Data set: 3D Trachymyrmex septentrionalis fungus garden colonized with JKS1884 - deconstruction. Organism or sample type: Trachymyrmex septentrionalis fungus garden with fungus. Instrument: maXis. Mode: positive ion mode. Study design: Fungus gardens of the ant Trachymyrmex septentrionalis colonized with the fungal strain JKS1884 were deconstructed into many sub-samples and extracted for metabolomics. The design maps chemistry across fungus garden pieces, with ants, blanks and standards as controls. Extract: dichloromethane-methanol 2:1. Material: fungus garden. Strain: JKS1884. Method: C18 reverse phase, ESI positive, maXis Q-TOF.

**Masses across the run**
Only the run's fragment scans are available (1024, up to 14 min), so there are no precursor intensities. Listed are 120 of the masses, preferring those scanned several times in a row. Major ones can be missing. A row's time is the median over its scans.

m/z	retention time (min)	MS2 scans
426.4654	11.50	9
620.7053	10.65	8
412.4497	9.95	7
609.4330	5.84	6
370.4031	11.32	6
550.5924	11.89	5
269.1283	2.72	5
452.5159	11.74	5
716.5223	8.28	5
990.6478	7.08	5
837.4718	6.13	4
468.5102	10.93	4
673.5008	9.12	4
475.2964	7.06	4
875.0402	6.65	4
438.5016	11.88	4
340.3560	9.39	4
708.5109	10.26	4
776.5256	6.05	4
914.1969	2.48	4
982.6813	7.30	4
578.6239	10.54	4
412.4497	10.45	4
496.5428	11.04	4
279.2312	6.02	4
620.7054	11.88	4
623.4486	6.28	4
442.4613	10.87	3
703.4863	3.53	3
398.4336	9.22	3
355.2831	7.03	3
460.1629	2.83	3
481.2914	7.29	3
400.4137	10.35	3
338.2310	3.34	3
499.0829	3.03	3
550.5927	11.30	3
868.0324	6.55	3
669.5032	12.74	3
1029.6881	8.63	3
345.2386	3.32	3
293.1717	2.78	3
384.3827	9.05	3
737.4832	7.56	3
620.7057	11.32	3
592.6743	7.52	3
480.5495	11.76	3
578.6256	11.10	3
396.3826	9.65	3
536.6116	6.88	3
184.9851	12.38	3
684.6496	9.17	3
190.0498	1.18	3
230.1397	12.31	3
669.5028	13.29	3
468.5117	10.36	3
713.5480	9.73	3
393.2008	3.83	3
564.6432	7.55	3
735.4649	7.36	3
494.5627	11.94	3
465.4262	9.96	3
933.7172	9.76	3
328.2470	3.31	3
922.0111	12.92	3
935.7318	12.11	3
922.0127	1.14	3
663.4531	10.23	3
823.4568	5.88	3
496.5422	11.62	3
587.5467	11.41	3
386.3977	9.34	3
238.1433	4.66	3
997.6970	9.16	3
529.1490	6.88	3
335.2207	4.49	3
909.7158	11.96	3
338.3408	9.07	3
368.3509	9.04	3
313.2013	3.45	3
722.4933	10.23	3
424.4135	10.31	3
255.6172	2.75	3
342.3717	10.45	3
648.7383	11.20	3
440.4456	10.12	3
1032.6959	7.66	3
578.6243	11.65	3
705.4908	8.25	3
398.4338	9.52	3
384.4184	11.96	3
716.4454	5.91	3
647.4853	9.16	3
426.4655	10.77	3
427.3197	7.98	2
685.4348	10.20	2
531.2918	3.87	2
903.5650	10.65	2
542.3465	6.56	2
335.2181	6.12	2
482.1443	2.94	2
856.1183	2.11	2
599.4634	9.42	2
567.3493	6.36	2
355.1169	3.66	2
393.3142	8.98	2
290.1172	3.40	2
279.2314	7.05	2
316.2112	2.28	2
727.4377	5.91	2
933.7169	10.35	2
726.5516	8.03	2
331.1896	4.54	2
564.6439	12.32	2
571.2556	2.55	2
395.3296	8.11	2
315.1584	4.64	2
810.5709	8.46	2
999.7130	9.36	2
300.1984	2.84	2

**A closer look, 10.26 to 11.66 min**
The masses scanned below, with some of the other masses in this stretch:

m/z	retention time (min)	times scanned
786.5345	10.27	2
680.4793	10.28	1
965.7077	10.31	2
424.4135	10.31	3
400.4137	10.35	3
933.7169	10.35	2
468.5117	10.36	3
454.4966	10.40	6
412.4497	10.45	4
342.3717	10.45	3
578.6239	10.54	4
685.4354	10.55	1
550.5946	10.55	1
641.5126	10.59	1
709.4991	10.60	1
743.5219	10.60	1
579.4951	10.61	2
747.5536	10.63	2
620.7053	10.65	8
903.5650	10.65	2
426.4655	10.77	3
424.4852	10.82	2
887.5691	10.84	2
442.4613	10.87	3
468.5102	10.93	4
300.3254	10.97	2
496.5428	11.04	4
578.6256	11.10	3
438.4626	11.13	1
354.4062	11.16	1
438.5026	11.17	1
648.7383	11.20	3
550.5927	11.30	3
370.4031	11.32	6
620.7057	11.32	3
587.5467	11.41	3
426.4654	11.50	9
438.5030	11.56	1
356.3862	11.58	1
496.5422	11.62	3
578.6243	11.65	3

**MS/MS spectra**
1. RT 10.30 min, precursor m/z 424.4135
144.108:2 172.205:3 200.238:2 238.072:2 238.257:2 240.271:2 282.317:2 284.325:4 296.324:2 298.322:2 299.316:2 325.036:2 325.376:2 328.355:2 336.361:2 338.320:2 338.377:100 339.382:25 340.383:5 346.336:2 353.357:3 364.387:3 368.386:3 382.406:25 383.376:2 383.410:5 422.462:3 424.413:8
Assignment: Best ion formula, uncertain: C27H54NO2+. A better scan would help confirm this. Confidence 0.70.
Peak assignments: m/z 338.377 C23H48N+ | m/z 382.406 C25H52NO+ | m/z 424.413 C27H54NO2+ (precursor)

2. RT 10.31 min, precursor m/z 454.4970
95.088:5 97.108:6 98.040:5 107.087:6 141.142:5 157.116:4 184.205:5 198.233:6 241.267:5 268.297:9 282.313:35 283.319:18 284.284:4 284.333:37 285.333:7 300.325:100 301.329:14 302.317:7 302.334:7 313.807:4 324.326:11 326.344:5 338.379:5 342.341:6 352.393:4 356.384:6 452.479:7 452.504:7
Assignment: Best ion formula, uncertain: C30H64NO+. A better scan would help confirm this.

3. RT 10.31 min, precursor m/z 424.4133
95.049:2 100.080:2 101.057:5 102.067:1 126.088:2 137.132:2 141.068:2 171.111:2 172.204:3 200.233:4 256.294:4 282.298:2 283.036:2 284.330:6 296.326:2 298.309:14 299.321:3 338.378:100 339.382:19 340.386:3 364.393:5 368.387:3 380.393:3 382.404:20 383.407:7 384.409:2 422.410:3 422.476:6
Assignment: Best ion formula, uncertain: C27H54NO2+. A better scan would help confirm this. Confidence 0.70.
Peak assignments: m/z 284.330 C19H42N+ | m/z 338.378 C23H48N+ | m/z 364.393 C25H50N+ | m/z 382.404 C25H52NO+

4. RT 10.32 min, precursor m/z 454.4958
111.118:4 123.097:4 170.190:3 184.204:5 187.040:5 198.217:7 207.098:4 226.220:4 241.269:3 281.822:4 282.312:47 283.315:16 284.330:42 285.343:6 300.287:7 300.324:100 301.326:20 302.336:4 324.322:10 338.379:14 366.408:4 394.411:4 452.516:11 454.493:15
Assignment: Best ion formula, uncertain: C30H64NO+. A better scan would help confirm this.

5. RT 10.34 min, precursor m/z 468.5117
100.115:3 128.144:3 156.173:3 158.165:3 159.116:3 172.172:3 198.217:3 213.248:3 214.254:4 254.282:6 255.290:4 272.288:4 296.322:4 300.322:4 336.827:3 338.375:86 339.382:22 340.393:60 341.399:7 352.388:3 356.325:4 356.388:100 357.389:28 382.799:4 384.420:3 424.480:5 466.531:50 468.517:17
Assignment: Best ion formula, uncertain: C31H66NO+.

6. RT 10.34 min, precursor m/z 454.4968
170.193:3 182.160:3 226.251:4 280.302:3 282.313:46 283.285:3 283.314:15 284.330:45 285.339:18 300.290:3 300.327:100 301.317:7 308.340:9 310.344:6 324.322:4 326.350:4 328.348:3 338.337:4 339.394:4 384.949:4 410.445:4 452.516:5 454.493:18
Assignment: Best ion formula, uncertain: C30H64NO+. A better scan would help confirm this. Confidence 0.76.
Peak assignments: m/z 284.330 C19H42N+ | m/z 300.327 C19H42NO+

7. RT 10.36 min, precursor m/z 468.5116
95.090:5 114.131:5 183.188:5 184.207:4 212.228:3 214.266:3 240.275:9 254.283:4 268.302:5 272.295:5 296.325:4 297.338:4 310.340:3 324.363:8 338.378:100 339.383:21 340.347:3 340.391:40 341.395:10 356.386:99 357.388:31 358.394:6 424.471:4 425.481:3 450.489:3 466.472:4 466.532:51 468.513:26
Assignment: Best ion formula, uncertain: C31H66NO+.

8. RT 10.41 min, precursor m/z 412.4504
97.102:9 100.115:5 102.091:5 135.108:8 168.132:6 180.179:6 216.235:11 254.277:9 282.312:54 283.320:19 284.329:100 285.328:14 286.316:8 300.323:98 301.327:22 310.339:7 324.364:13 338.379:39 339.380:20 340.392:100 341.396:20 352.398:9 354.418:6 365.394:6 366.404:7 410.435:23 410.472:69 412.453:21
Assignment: Best ion formula, uncertain: C27H58NO+. A better scan would help confirm this.

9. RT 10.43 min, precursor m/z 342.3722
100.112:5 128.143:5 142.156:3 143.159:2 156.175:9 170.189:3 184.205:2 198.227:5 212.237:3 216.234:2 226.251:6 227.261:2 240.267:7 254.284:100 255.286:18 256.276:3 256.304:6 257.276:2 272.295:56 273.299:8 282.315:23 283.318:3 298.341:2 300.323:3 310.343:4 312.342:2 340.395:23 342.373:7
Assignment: Formula candidates: C22H48NO+, score 0.75. If right, neutral C22H47NO, [M+H]+. Assuming C22H48NO+: assigned product ions: 282.315 C19H40N+, 272.295 C17H38NO+, 254.284 C17H36N+, 156.175 C10H22N+, 128.143 C8H18N+, 100.112 C6H14N+.

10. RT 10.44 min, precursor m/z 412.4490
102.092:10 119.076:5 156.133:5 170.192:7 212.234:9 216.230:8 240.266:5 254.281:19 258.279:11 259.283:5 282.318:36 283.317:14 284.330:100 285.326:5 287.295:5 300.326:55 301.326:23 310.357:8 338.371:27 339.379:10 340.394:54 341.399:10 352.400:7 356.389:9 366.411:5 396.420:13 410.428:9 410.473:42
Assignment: Best ion formula, uncertain: C27H58NO+. A better scan would help confirm this.

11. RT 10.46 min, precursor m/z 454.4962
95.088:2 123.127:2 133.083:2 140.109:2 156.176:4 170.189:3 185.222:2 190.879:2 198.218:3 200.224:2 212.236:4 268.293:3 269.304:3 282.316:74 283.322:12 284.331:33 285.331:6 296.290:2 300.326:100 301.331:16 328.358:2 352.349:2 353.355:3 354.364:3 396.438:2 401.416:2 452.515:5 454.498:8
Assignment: Best ion formula, uncertain: C30H64NO+. A better scan would help confirm this. Confidence 0.76.
Peak assignments: m/z 282.316 C19H40N+ | m/z 284.331 C19H42N+ | m/z 300.326 C19H42NO+ | m/z 454.498 C30H64NO+ (precursor)

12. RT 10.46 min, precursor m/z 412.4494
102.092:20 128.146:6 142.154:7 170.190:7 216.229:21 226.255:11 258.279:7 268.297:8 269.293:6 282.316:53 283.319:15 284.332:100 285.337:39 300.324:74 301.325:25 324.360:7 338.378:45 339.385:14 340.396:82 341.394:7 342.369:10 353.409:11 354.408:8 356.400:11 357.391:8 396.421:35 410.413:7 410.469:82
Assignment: Best ion formula, uncertain: C27H58NO+. A better scan would help confirm this.

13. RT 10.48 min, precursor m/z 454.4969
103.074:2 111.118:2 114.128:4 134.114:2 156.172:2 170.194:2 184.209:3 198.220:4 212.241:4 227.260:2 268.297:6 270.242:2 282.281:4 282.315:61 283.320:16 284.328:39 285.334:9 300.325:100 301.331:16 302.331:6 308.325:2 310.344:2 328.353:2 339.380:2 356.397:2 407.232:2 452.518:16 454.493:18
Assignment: Best ion formula, uncertain: C30H64NO+. A better scan would help confirm this. Confidence 0.76.
Peak assignments: m/z 114.128 C7H16N+ | m/z 282.315 C19H40N+ | m/z 300.325 C19H42NO+

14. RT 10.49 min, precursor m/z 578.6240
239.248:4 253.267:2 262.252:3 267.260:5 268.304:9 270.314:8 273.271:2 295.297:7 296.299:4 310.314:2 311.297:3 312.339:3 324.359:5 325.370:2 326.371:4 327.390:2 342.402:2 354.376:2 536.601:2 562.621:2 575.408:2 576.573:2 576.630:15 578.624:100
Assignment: Best ion formula, uncertain: C39H80NO+. A better scan would help confirm this.

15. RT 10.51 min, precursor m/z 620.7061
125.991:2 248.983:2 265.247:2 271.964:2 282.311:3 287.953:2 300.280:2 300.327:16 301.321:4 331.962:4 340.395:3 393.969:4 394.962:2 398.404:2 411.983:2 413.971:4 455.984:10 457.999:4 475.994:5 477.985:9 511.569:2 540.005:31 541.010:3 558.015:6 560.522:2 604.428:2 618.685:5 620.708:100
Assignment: Likely inorganic or metal-containing ion. A better scan would help confirm this. Confidence 0.78.

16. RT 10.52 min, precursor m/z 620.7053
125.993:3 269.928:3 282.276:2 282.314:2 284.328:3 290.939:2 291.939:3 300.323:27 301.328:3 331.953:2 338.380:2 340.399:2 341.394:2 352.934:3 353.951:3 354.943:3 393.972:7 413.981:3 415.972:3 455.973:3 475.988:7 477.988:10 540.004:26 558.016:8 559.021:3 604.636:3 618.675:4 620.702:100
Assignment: Likely inorganic or metal-containing ion. A better scan would help confirm this. Confidence 0.78.

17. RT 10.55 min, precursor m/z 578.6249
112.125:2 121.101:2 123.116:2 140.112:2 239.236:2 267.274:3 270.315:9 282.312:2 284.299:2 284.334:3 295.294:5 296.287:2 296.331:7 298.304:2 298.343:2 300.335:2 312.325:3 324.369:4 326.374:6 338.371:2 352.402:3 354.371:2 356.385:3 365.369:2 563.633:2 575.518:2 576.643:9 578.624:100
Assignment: Best ion formula, uncertain: C39H80NO+. A better scan would help confirm this.

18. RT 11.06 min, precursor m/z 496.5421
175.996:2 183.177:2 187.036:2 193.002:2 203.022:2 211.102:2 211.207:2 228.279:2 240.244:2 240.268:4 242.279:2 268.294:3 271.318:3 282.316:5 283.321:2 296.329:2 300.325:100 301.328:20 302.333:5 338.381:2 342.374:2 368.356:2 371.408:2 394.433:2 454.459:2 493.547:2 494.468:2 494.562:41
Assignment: Composition C33H70NO+; not identified further. Confidence 1.00.
Peak assignments: m/z 240.268 C16H34N+ | m/z 282.316 C19H40N+ | m/z 300.325 C19H42NO+

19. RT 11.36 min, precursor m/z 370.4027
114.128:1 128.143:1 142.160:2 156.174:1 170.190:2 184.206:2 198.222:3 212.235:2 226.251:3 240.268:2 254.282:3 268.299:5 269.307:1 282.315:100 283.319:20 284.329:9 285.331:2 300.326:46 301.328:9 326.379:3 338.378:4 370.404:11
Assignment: Composition C24H52NO+; not identified further. Confidence 0.99. Class: Organonitrogen compounds.
Peak assignments: m/z 268.299 C18H38N+ | m/z 282.315 C19H40N+ | m/z 300.326 C19H42NO+ | m/z 338.378 C23H48N+ | m/z 370.404 C24H52NO+ (precursor)

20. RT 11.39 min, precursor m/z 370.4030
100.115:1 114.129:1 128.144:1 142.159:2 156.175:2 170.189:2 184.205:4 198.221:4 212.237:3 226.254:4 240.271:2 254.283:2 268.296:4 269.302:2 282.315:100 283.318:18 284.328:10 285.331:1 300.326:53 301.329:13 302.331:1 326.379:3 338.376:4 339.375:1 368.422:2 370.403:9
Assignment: Composition C24H52NO+; not identified further. Confidence 0.99. Class: Organonitrogen compounds.
Peak assignments: m/z 226.254 C15H32N+ | m/z 282.315 C19H40N+ | m/z 300.326 C19H42NO+ | m/z 370.403 C24H52NO+ (precursor)

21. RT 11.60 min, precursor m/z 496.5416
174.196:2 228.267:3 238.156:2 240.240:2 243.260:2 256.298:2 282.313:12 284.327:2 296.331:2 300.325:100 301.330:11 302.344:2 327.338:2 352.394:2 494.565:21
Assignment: Composition C33H70NO+; not identified further. Confidence 1.00.
Peak assignments: m/z 300.325 C19H42NO+

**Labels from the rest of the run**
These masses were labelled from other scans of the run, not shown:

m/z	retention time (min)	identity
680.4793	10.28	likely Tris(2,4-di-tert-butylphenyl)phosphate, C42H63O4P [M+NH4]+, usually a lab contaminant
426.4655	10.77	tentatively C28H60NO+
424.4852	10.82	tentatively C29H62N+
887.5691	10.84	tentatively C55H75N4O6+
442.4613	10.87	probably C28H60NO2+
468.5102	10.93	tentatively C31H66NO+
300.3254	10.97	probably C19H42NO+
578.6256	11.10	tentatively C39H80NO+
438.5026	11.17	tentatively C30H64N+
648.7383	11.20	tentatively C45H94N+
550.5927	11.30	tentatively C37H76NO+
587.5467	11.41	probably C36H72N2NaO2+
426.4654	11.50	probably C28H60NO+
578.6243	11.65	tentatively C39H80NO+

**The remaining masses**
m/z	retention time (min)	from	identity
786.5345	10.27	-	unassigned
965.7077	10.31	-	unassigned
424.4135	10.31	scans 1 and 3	tentatively C27H54NO2+
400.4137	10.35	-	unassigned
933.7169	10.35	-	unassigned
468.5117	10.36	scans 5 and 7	tentatively C31H66NO+
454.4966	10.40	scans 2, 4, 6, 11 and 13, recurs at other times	tentatively C30H64NO+ (perhaps background, or a peak's tail)
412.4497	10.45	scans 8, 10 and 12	tentatively C27H58NO+
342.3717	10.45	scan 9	unassigned
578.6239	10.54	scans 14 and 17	tentatively C39H80NO+
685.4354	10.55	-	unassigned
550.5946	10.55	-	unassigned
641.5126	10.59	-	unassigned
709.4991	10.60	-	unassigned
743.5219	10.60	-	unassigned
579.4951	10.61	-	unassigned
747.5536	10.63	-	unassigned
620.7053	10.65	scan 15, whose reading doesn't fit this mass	unassigned
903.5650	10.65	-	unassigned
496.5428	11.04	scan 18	C33H70NO+
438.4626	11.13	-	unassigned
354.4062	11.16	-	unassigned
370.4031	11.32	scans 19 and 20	C24H52NO+
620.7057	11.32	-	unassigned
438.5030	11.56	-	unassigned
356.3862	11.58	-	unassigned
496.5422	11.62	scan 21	C33H70NO+